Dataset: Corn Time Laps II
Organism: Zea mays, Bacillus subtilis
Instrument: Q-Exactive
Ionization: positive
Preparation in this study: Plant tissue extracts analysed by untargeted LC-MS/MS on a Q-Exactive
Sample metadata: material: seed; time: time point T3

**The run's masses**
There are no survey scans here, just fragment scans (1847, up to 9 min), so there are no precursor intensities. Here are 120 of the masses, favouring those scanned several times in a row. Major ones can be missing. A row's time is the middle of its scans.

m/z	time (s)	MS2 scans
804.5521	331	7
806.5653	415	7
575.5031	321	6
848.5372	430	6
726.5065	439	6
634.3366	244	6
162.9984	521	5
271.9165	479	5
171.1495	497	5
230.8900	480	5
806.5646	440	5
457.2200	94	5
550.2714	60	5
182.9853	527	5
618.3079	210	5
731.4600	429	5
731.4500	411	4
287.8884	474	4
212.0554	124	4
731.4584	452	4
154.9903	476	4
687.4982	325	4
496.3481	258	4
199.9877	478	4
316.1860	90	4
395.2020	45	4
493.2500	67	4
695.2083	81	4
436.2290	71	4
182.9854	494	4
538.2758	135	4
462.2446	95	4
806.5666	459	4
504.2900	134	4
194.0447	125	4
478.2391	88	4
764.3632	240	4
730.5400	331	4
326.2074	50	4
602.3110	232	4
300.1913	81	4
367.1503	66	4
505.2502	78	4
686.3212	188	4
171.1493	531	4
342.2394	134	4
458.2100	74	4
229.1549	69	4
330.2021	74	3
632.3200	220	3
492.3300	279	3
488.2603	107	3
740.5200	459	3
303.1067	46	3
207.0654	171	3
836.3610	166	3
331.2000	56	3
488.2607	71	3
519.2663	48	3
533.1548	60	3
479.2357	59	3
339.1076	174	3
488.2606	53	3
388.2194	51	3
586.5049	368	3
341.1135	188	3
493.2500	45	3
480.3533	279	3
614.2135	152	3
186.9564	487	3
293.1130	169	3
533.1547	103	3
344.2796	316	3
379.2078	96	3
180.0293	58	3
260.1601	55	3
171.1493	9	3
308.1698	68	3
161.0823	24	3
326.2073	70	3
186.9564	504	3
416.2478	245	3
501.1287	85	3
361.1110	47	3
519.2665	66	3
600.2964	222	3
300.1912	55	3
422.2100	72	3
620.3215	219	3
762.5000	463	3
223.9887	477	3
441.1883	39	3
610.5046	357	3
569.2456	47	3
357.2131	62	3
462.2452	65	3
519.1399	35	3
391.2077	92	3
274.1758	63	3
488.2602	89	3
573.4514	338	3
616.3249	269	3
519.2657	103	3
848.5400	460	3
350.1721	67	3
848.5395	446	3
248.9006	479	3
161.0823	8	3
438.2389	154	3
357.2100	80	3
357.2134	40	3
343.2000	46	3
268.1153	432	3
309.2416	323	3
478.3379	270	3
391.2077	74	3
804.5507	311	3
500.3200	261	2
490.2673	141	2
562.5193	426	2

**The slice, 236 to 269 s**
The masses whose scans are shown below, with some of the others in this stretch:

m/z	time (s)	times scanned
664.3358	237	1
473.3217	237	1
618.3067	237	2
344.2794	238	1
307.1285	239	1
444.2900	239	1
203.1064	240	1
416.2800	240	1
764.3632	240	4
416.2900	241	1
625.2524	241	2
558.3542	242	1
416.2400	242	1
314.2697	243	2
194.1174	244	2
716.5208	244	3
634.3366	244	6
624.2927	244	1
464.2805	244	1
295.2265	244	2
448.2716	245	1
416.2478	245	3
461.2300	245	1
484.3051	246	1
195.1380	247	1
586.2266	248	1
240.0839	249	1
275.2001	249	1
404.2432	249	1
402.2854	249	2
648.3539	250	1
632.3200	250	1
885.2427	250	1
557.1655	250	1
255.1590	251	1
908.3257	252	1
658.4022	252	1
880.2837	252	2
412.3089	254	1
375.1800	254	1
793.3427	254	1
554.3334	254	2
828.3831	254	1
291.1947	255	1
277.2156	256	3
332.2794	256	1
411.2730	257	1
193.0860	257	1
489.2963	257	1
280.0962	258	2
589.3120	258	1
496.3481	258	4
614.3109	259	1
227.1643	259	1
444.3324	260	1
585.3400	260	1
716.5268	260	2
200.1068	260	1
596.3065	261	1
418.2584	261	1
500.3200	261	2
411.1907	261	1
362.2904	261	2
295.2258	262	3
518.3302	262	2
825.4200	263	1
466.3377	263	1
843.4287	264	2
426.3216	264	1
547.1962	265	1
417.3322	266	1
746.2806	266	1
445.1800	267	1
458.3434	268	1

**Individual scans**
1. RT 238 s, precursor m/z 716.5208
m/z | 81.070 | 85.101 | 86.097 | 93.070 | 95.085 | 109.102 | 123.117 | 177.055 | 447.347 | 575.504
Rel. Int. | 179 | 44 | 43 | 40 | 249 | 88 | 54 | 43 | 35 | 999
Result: phosphatidylethanolamine; PE 34:2; C39H74NO8P; [M+H]+.
Fragment ions: m/z 575.504 C37H67O4+ | m/z 177.055 C10H9O3+ | m/z 123.117 C9H15+ | m/z 109.102 C8H13+ | m/z 95.085 C7H11+ | m/z 93.070 C7H9+ | m/z 85.101 C6H13+ | m/z 81.070 C6H9+

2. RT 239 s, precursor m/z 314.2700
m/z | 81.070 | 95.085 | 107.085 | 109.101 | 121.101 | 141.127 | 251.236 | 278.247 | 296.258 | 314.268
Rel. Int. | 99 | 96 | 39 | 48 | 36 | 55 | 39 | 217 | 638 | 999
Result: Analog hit: FA 18:2;O | [M+H]+ | delta +17.0265 | +H3N. That gives C18H36NO3+. The scaffold is a hypothesis.
Fragment ions: m/z 314.268 precursor | m/z 296.258 C18H34NO2+ | m/z 278.247 C18H32NO+ | m/z 251.236 C17H31O+ | m/z 121.101 C9H13+ | m/z 109.101 C8H13+ | m/z 107.085 C8H11+ | m/z 95.085 C7H11+ | m/z 81.070 C6H9+

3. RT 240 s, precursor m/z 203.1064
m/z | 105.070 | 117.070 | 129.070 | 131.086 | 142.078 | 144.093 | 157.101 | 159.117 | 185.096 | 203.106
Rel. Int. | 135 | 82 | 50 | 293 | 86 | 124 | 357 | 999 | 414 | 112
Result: Ion formula C13H15O2+; adduct and structure open. Confidence 1.00.
Fragment ions: m/z 203.106 precursor | m/z 185.096 C13H13O+ | m/z 159.117 C12H15+ | m/z 157.101 C12H13+ | m/z 144.093 C11H12+• | m/z 131.086 C10H11+ | m/z 129.070 C10H9+ | m/z 117.070 C9H9+ | m/z 105.070 C8H9+

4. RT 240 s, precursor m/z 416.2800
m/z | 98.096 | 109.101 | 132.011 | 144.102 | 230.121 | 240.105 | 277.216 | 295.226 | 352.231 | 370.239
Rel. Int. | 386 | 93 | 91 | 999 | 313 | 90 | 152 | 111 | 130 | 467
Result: Neutral losses: C2H6O to 370.239. Small ions: 144.102 C7H14NO2+, 109.101 C8H13+, 98.096 C6H12N+.

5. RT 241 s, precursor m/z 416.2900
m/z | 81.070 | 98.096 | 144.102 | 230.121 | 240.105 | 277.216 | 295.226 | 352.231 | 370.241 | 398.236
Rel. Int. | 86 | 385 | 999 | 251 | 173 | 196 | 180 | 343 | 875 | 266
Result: Small ions: 144.102 C7H14NO2+, 98.096 C6H12N+, 81.070 C6H9+.

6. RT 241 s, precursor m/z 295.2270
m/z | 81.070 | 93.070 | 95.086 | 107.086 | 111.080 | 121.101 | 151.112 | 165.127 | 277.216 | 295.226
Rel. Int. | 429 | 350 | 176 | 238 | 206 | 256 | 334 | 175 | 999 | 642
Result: Ion formula C18H31O3+; adduct and structure open. Confidence 1.00. Class: Fatty Acyls.
Fragment ions: m/z 295.226 precursor | m/z 277.216 C18H29O2+ | m/z 165.127 C11H17O+ | m/z 151.112 C10H15O+ | m/z 121.101 C9H13+ | m/z 111.080 C7H11O+ | m/z 107.086 C8H11+ | m/z 95.086 C7H11+ | m/z 93.070 C7H9+ | m/z 81.070 C6H9+

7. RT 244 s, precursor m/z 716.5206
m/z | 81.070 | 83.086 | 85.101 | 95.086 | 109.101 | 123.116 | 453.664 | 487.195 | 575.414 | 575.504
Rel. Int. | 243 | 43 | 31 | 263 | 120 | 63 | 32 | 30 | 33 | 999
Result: [M+H]+ of PE 34:2, C39H74NO8P (rule-based lipid annotation).
Fragment ions: m/z 575.504 C37H67O4+ | m/z 123.116 C9H15+ | m/z 109.101 C8H13+ | m/z 95.086 C7H11+ | m/z 83.086 C6H11+ | m/z 81.070 C6H9+

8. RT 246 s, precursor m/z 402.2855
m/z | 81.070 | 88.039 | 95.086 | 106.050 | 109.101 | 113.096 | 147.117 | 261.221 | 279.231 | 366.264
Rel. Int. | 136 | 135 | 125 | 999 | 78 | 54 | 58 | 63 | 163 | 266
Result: C21H40NO6+; most likely C21H39NO6 as [M+H]+. No structure assigned. Confidence 0.99. Class: Carboxylic acids and derivatives.
Fragment ions: m/z 366.264 C21H36NO4+ | m/z 279.231 C18H31O2+ | m/z 261.221 C18H29O+ | m/z 147.117 C11H15+ | m/z 113.096 C7H13O+ | m/z 109.101 C8H13+ | m/z 106.050 C3H8NO3+ | m/z 95.086 C7H11+ | m/z 88.039 C3H6NO2+ | m/z 81.070 C6H9+

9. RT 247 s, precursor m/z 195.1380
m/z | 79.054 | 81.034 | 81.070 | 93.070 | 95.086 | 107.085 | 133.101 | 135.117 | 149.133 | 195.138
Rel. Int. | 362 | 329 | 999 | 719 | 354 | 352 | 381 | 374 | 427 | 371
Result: Ion formula C12H19O2+; adduct and structure open. Confidence 1.00.
Fragment ions: m/z 195.138 precursor | m/z 149.133 C11H17+ | m/z 135.117 C10H15+ | m/z 133.101 C10H13+ | m/z 107.085 C8H11+ | m/z 95.086 C7H11+ | m/z 93.070 C7H9+ | m/z 81.070 C6H9+ | m/z 81.034 C5H5O+ | m/z 79.054 C6H7+

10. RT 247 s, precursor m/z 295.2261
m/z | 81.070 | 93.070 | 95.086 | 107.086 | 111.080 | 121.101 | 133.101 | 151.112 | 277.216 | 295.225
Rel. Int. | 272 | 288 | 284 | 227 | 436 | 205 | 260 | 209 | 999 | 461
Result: Ion formula C18H31O3+; adduct and structure open. Confidence 1.00.
Fragment ions: m/z 295.225 precursor | m/z 277.216 C18H29O2+ | m/z 151.112 C10H15O+ | m/z 133.101 C10H13+ | m/z 121.101 C9H13+ | m/z 111.080 C7H11O+ | m/z 107.086 C8H11+ | m/z 95.086 C7H11+ | m/z 93.070 C7H9+ | m/z 81.070 C6H9+

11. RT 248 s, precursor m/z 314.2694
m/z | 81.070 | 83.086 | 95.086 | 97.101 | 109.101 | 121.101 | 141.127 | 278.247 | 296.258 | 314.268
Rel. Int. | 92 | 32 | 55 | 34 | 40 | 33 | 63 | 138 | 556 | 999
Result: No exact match. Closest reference: FA 18:2;O ([M+H]+ 297.2424), shifted by +17.0265 (+H3N). That gives C18H36NO3+. The link is tentative.
Fragment ions: m/z 314.268 precursor | m/z 296.258 C18H34NO2+ | m/z 278.247 C18H32NO+ | m/z 121.101 C9H13+ | m/z 109.101 C8H13+ | m/z 97.101 C7H13+ | m/z 95.086 C7H11+ | m/z 83.086 C6H11+ | m/z 81.070 C6H9+

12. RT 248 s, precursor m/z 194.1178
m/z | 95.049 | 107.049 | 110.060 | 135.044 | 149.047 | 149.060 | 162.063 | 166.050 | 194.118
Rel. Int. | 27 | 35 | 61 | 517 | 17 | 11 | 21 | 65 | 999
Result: Ion formula C11H16NO2+; adduct and structure open. May be an in-source fragment. Confidence 1.00.
Fragment ions: m/z 194.118 precursor | m/z 135.044 C8H7O2+ | m/z 110.060 C6H8NO+ | m/z 107.049 C7H7O+ | m/z 95.049 C6H7O+

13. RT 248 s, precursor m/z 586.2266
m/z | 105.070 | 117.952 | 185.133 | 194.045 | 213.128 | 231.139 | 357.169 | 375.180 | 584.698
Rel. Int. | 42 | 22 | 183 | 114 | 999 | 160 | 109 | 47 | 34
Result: Ranked ion formulas (unconfirmed): C28H37NNaO11+ 0.18; C30H36NO11+ 0.15.

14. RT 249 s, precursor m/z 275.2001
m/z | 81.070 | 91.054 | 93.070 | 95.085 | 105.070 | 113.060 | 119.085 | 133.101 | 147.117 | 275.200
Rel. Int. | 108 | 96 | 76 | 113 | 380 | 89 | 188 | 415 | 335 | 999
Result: Ion formula C18H27O2+; adduct and structure open. This scan alone may not settle the call. Confidence 0.94.
Fragment ions: m/z 275.200 precursor | m/z 147.117 C11H15+ | m/z 133.101 C10H13+ | m/z 119.085 C9H11+ | m/z 113.060 C6H9O2+ | m/z 105.070 C8H9+ | m/z 95.085 C7H11+ | m/z 93.070 C7H9+ | m/z 91.054 C7H7+ | m/z 81.070 C6H9+

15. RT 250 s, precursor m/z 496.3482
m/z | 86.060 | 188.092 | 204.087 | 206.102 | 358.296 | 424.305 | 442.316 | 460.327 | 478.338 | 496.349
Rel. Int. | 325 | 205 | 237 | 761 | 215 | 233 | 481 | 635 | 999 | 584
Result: C24H50NO9+; most likely C24H49NO9 as [M+H]+. No structure assigned. Confidence 0.81.
Fragment ions: m/z 496.349 precursor | m/z 478.338 C24H48NO8+ | m/z 460.327 C24H46NO7+ | m/z 442.316 C24H44NO6+ | m/z 424.305 C24H42NO5+ | m/z 358.296 C20H40NO4+ | m/z 206.102 C8H16NO5+ | m/z 204.087 C8H14NO5+ | m/z 188.092 C8H14NO4+ | m/z 86.060 C4H8NO+

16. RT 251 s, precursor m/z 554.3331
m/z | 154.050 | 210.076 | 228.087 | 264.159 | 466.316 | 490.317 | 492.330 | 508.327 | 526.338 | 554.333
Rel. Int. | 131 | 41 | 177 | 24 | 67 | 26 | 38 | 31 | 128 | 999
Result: Tentative composition C29H48NO9+. Confidence 0.51.
Fragment ions: m/z 554.333 precursor | m/z 526.338 C28H48NO8+ | m/z 508.327 C28H46NO7+ | m/z 492.330 C28H46NO6+ | m/z 490.317 C28H44NO6+ | m/z 466.316 C26H44NO6+ | m/z 264.159 C15H22NO3+ | m/z 228.087 C10H14NO5+ | m/z 210.076 C10H12NO4+ | m/z 154.050 C7H8NO3+

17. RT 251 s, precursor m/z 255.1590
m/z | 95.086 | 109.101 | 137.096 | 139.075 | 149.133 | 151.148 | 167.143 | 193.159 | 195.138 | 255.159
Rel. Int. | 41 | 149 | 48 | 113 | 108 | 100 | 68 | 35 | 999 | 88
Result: Ion formula C14H23O4+; adduct and structure open. Confidence 0.99.
Fragment ions: m/z 255.159 precursor | m/z 195.138 C12H19O2+ | m/z 167.143 C11H19O+ | m/z 151.148 C11H19+ | m/z 149.133 C11H17+ | m/z 139.075 C8H11O2+ | m/z 137.096 C9H13O+ | m/z 109.101 C8H13+ | m/z 95.086 C7H11+

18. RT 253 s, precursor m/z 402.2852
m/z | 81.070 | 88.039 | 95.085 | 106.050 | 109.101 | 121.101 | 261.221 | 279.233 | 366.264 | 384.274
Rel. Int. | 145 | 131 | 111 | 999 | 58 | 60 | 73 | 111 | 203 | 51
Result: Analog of FA 17:1 amide of serine; mass difference +46.0055, +CH2O2. So [M+H]+ of C21H39NO6. The scaffold is a hypothesis.
Fragment ions: m/z 384.274 C21H38NO5+ | m/z 279.233 C18H31O2+ | m/z 121.101 C9H13+ | m/z 109.101 C8H13+ | m/z 106.050 C3H8NO3+ | m/z 95.085 C7H11+ | m/z 88.039 C3H6NO2+ | m/z 81.070 C6H9+

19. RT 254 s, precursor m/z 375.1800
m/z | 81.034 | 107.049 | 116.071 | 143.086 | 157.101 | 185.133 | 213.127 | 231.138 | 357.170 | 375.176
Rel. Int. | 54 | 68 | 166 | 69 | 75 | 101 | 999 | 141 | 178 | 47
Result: Ion formula C21H27O6+; adduct and structure open. Confidence 0.99.
Fragment ions: m/z 357.170 C21H25O5+ | m/z 231.138 C15H19O2+ | m/z 213.127 C15H17O+ | m/z 185.133 C14H17+ | m/z 157.101 C12H13+ | m/z 143.086 C11H11+ | m/z 107.049 C7H7O+ | m/z 81.034 C5H5O+

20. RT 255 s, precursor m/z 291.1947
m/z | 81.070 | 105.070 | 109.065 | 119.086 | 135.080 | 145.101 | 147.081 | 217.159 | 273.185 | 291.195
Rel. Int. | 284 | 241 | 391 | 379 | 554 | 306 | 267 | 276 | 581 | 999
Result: Ion formula C18H27O3+; adduct and structure open. Confidence 1.00.
Fragment ions: m/z 291.195 precursor | m/z 273.185 C18H25O2+ | m/z 217.159 C15H21O+ | m/z 147.081 C10H11O+ | m/z 145.101 C11H13+ | m/z 135.080 C9H11O+ | m/z 119.086 C9H11+ | m/z 109.065 C7H9O+ | m/z 105.070 C8H9+ | m/z 81.070 C6H9+

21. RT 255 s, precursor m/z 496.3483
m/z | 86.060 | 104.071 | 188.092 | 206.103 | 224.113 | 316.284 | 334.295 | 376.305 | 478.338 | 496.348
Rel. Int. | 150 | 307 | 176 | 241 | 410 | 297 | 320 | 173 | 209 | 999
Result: C24H50NO9+; most likely C24H49NO9 as [M+H]+. No structure assigned. Confidence 0.95.
Fragment ions: m/z 496.348 precursor | m/z 478.338 C24H48NO8+ | m/z 376.305 C20H42NO5+ | m/z 334.295 C18H40NO4+ | m/z 316.284 C18H38NO3+ | m/z 224.113 C8H18NO6+ | m/z 206.103 C8H16NO5+ | m/z 188.092 C8H14NO4+ | m/z 104.071 C4H10NO2+ | m/z 86.060 C4H8NO+

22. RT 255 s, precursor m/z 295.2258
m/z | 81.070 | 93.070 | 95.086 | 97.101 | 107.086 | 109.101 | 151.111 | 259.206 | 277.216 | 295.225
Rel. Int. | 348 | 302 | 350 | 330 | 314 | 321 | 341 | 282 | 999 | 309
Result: Ion formula C18H31O3+; adduct and structure open. Confidence 0.98.
Fragment ions: m/z 295.225 precursor | m/z 277.216 C18H29O2+ | m/z 259.206 C18H27O+ | m/z 151.111 C10H15O+ | m/z 109.101 C8H13+ | m/z 107.086 C8H11+ | m/z 97.101 C7H13+ | m/z 95.086 C7H11+ | m/z 93.070 C7H9+ | m/z 81.070 C6H9+

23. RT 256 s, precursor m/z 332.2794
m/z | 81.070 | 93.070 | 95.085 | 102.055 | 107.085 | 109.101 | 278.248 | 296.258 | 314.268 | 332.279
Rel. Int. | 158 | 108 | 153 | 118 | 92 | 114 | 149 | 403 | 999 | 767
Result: C18H38NO4+; most likely C18H37NO4 as [M+H]+. No structure assigned. Confidence 0.87.
Fragment ions: m/z 332.279 precursor | m/z 314.268 C18H36NO3+ | m/z 296.258 C18H34NO2+ | m/z 278.248 C18H32NO+ | m/z 109.101 C8H13+ | m/z 107.085 C8H11+ | m/z 102.055 C4H8NO2+ | m/z 95.085 C7H11+ | m/z 93.070 C7H9+ | m/z 81.070 C6H9+

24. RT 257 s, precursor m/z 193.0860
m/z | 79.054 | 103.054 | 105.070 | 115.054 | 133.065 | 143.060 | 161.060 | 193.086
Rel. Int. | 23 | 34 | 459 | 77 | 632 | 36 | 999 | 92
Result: Ion formula C11H13O3+; adduct and structure open. Confidence 1.00. Class: Phenols.
Fragment ions: m/z 193.086 precursor | m/z 161.060 C10H9O2+ | m/z 133.065 C9H9O+ | m/z 115.054 C9H7+ | m/z 105.070 C8H9+

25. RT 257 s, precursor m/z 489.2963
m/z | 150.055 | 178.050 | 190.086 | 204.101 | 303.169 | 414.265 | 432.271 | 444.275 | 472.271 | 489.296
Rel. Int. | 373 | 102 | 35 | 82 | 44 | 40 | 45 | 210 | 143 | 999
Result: Ion formula C27H41N2O6+; adduct and structure open. Confidence 0.94.
Fragment ions: m/z 489.296 precursor | m/z 472.271 C27H38NO6+ | m/z 444.275 C26H38NO5+ | m/z 414.265 C25H36NO4+ | m/z 303.169 C17H23N2O3+ | m/z 204.101 C12H14NO2+ | m/z 190.086 C11H12NO2+ | m/z 178.050 C9H8NO3+ | m/z 150.055 C8H8NO2+

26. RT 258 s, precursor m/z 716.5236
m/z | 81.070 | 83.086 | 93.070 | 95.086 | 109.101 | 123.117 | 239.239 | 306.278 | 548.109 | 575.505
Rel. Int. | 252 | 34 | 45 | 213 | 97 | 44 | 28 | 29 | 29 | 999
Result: [M+H]+ of PE 34:2, C39H74NO8P (rule-based lipid annotation).
Fragment ions: m/z 575.505 C37H67O4+ | m/z 123.117 C9H15+ | m/z 109.101 C8H13+ | m/z 95.086 C7H11+ | m/z 93.070 C7H9+ | m/z 81.070 C6H9+

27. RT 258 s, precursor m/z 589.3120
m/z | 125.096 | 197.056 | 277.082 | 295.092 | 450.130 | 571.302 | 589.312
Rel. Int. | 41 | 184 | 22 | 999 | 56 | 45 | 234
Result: Tentative composition C31H45N2O9+. Confidence 0.53.
Fragment ions: m/z 589.312 precursor | m/z 571.302 C31H43N2O8+ | m/z 295.092 C13H15N2O6+ | m/z 197.056 C8H9N2O4+ | m/z 125.096 C8H13O+

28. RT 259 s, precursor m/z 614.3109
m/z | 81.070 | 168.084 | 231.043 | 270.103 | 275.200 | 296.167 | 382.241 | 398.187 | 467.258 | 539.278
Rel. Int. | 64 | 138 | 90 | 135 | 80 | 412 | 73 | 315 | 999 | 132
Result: C29H48N3O9S+; most likely C29H47N3O9S as [M+H]+. No structure assigned. Confidence 0.75. Class: Carboxylic acids and derivatives. This ion alone may not settle the call.
Fragment ions: m/z 539.278 C27H43N2O7S+ | m/z 467.258 C24H39N2O5S+ | m/z 398.187 C19H30N2O5S+• | m/z 382.241 C21H36NO3S+ | m/z 296.167 C16H26NO2S+ | m/z 275.200 C18H27O2+ | m/z 270.103 C18H12N3+ | m/z 168.084 C9H14NS+ | m/z 81.070 C6H9+

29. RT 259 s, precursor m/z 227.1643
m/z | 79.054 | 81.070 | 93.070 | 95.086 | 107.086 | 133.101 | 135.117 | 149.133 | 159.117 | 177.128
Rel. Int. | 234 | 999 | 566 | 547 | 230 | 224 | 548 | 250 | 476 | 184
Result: Ion formula C13H23O3+; adduct and structure open. Confidence 1.00.
Fragment ions: m/z 177.128 C12H17O+ | m/z 159.117 C12H15+ | m/z 149.133 C11H17+ | m/z 135.117 C10H15+ | m/z 133.101 C10H13+ | m/z 107.086 C8H11+ | m/z 95.086 C7H11+ | m/z 93.070 C7H9+ | m/z 81.070 C6H9+ | m/z 79.054 C6H7+

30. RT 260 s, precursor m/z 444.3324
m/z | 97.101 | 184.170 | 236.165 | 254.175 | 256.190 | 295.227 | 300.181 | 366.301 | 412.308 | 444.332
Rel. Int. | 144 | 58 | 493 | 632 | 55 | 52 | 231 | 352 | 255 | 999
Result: C24H46NO6+; most likely C24H45NO6 as [M+H]+. No structure assigned. Confidence 0.73.
Fragment ions: m/z 444.332 precursor | m/z 366.301 C22H40NO3+ | m/z 300.181 C15H26NO5+ | m/z 295.227 C18H31O3+ | m/z 256.190 C14H26NO3+ | m/z 254.175 C14H24NO3+ | m/z 236.165 C14H22NO2+ | m/z 184.170 C11H22NO+ | m/z 97.101 C7H13+

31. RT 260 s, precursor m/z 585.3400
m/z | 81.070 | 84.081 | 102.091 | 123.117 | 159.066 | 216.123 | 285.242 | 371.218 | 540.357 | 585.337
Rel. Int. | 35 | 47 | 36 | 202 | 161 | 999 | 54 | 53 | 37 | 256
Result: Tentative composition C29H49N2O10+. Confidence 0.58.
Fragment ions: m/z 585.337 precursor | m/z 371.218 C18H31N2O6+ | m/z 285.242 C17H33O3+ | m/z 216.123 C10H18NO4+ | m/z 159.066 C7H11O4+ | m/z 123.117 C9H15+ | m/z 84.081 C5H10N+

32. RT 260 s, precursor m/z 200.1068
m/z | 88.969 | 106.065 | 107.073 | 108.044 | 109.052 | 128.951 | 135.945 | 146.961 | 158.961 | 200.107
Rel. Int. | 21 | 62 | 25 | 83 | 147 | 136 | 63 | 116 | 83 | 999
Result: Ion formula C13H14NO+; adduct and structure open. This scan alone may not settle the call.

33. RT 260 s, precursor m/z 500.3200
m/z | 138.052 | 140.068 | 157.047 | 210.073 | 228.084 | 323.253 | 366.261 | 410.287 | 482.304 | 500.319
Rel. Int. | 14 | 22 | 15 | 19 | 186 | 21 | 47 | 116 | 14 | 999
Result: C24H47NNaO8+; most likely C24H47NO8 as [M+Na]+. No structure assigned. This ion alone may not settle the call. Confidence 0.91.
Fragment ions: m/z 500.319 precursor | m/z 410.287 C21H41NNaO5+ | m/z 366.261 C19H37NNaO4+ | m/z 228.084 C8H15NNaO5+ | m/z 210.073 C8H13NNaO4+ | m/z 157.047 C5H10NaO4+ | m/z 140.068 C5H11NNaO2+ | m/z 138.052 C5H9NNaO2+

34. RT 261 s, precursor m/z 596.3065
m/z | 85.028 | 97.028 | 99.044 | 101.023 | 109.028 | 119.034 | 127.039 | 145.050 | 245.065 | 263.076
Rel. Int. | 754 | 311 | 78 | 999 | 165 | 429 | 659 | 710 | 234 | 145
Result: C30H46NO11+; most likely C30H42O11 as [M+NH4]+. No structure assigned. Confidence 0.96.
Fragment ions: m/z 263.076 C10H15O8+ | m/z 245.065 C10H13O7+ | m/z 145.050 C6H9O4+ | m/z 127.039 C6H7O3+ | m/z 119.034 C4H7O4+ | m/z 109.028 C6H5O2+ | m/z 101.023 C4H5O3+ | m/z 99.044 C5H7O2+ | m/z 97.028 C5H5O2+ | m/z 85.028 C4H5O2+

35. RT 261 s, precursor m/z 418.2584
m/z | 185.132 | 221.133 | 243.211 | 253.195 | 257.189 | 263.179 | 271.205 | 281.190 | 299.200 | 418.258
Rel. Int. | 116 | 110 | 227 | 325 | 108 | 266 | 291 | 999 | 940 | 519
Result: Ion formula C24H36NO5+; adduct and structure open. Confidence 0.93.
Fragment ions: m/z 418.258 precursor | m/z 299.200 C20H27O2+ | m/z 281.190 C20H25O+ | m/z 271.205 C19H27O+ | m/z 257.189 C18H25O+ | m/z 253.195 C19H25+ | m/z 243.211 C18H27+ | m/z 221.133 C17H17+ | m/z 185.132 C14H17+

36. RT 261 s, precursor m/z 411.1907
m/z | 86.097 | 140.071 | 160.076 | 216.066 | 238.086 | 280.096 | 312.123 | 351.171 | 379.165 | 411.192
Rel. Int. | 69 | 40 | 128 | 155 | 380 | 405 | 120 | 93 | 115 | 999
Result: C23H27N2O5+; most likely C23H26N2O5 as [M+H]+. No structure assigned. Confidence 0.74.
Fragment ions: m/z 411.192 precursor | m/z 379.165 C22H23N2O4+ | m/z 351.171 C21H23N2O3+ | m/z 312.123 C18H18NO4+ | m/z 280.096 C17H14NO3+ | m/z 238.086 C15H12NO2+ | m/z 216.066 C12H10NO3+ | m/z 160.076 C10H10NO+ | m/z 140.071 C7H10NO2+ | m/z 86.097 C5H12N+

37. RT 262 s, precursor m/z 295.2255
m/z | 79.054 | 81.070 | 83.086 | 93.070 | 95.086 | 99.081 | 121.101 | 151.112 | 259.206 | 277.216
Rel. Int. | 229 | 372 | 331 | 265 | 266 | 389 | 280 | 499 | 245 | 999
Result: Ion formula C18H31O3+; adduct and structure open. Confidence 1.00.
Fragment ions: m/z 277.216 C18H29O2+ | m/z 259.206 C18H27O+ | m/z 151.112 C10H15O+ | m/z 121.101 C9H13+ | m/z 99.081 C6H11O+ | m/z 95.086 C7H11+ | m/z 93.070 C7H9+ | m/z 83.086 C6H11+ | m/z 81.070 C6H9+ | m/z 79.054 C6H7+

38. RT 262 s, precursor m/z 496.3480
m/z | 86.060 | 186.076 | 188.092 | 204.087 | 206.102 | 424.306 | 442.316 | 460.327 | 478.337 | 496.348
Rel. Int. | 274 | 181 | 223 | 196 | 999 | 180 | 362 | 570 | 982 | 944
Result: C24H50NO9+; most likely C24H49NO9 as [M+H]+. No structure assigned. Confidence 0.81.
Fragment ions: m/z 496.348 precursor | m/z 478.337 C24H48NO8+ | m/z 460.327 C24H46NO7+ | m/z 442.316 C24H44NO6+ | m/z 424.306 C24H42NO5+ | m/z 206.102 C8H16NO5+ | m/z 204.087 C8H14NO5+ | m/z 188.092 C8H14NO4+ | m/z 186.076 C8H12NO4+ | m/z 86.060 C4H8NO+

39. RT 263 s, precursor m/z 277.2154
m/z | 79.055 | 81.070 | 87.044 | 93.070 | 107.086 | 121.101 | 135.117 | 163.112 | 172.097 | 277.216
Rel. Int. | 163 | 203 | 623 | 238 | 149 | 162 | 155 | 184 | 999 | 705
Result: Ion formula C18H29O2+; adduct and structure open. Confidence 1.00.
Fragment ions: m/z 277.216 precursor | m/z 163.112 C11H15O+ | m/z 135.117 C10H15+ | m/z 121.101 C9H13+ | m/z 107.086 C8H11+ | m/z 93.070 C7H9+ | m/z 87.044 C4H7O2+ | m/z 81.070 C6H9+ | m/z 79.055 C6H7+

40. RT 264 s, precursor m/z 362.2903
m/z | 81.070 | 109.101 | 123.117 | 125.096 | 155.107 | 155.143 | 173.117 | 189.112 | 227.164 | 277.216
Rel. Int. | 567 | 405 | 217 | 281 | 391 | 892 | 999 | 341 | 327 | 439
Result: Tentatively the lipid FA 19:1;O3 (C19H36O5, [M+NH4]+). Confidence 0.69.
Fragment ions: m/z 277.216 C18H29O2+ | m/z 189.112 C9H17O4+ | m/z 173.117 C9H17O3+ | m/z 155.143 C10H19O+ | m/z 155.107 C9H15O2+ | m/z 125.096 C8H13O+ | m/z 123.117 C9H15+ | m/z 109.101 C8H13+ | m/z 81.070 C6H9+

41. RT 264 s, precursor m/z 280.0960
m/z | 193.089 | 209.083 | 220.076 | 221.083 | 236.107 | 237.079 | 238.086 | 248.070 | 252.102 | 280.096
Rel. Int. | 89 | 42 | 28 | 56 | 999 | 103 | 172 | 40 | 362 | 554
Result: Tentative composition C17H14NO3+. Confidence 0.69.
Fragment ions: m/z 280.096 precursor | m/z 252.102 C16H14NO2+ | m/z 238.086 C15H12NO2+ | m/z 237.079 C15H11NO2+• | m/z 236.107 C16H14NO+

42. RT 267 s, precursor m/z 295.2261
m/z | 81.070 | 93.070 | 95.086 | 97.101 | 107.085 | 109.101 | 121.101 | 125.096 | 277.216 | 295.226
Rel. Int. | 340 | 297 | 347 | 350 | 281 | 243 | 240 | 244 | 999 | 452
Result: Ion formula C18H31O3+; adduct and structure open. Confidence 1.00.
Fragment ions: m/z 295.226 precursor | m/z 277.216 C18H29O2+ | m/z 125.096 C8H13O+ | m/z 121.101 C9H13+ | m/z 109.101 C8H13+ | m/z 107.085 C8H11+ | m/z 97.101 C7H13+ | m/z 95.086 C7H11+ | m/z 93.070 C7H9+ | m/z 81.070 C6H9+

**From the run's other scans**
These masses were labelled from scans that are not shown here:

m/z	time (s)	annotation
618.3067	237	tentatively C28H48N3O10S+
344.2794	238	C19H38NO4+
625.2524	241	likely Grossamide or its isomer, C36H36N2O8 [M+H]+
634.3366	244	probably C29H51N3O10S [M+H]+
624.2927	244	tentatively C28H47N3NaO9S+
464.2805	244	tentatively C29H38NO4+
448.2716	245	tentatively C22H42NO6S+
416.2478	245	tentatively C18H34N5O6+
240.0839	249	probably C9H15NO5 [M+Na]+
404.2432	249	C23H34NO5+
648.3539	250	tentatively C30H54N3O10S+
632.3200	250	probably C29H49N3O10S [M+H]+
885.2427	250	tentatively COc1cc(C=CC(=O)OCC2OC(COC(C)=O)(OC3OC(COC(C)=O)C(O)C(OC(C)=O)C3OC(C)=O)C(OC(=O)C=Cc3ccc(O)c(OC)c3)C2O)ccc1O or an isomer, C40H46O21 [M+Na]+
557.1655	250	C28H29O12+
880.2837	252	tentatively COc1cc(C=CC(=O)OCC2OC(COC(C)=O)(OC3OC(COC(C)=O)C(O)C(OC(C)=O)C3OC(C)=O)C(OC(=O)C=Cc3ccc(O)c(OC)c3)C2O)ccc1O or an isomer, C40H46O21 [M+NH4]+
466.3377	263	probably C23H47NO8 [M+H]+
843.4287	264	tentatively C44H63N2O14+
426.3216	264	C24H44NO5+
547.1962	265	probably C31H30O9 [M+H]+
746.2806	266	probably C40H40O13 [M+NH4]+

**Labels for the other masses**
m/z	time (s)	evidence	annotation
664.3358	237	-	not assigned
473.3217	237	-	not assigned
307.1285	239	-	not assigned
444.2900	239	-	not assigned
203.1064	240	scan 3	C13H15O2+
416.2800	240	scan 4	not assigned
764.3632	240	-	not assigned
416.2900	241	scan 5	not assigned
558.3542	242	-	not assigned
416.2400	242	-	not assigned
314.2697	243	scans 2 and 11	C18H36NO3+
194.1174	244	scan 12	C11H16NO2+
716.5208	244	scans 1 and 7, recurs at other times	PE 34:2, C39H74NO8P [M+H]+ (perhaps background, or a peak's tail)
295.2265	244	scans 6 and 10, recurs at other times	C18H31O3+ (perhaps background, or a peak's tail)
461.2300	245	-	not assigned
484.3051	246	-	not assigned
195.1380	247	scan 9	C12H19O2+
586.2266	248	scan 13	not assigned
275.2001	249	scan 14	probably C18H27O2+
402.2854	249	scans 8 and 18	probably C21H39NO6 [M+H]+
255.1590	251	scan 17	C14H23O4+
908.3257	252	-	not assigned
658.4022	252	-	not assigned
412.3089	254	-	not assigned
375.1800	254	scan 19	C21H27O6+
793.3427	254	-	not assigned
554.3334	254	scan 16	tentatively C29H48NO9+
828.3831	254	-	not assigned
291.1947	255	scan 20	C18H27O3+
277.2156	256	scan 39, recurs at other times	C18H29O2+ (perhaps background, or a peak's tail)
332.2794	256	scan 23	probably C18H37NO4 [M+H]+
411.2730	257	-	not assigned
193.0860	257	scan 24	C11H13O3+
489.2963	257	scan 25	C27H41N2O6+
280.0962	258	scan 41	tentatively C17H14NO3+
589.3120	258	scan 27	tentatively C31H45N2O9+
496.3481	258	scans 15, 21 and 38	probably C24H49NO9 [M+H]+
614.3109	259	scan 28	probably C29H47N3O9S [M+H]+
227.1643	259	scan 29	C13H23O3+
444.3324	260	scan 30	probably C24H45NO6 [M+H]+
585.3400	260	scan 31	tentatively C29H49N2O10+
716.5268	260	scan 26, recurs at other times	PE 34:2, C39H74NO8P [M+H]+ (perhaps background, or a peak's tail)
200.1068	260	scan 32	probably C13H14NO+
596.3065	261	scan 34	probably C30H42O11 [M+NH4]+
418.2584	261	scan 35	C24H36NO5+
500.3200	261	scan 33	probably C24H47NO8 [M+Na]+
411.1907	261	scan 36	probably C23H26N2O5 [M+H]+
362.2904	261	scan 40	tentatively FA 19:1;O3, C19H36O5 [M+NH4]+
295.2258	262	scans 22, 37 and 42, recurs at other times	C18H31O3+ (perhaps background, or a peak's tail)
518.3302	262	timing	probably [M+Na]+ of the molecule that gives 496.3481 (C24H49NO9)
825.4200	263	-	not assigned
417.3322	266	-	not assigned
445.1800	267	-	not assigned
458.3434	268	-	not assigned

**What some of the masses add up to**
- At 258 s, 2 masses probably come from one molecule, C24H49NO9: 496.3481 [M+H]+ and 518.3302 [M+Na]+.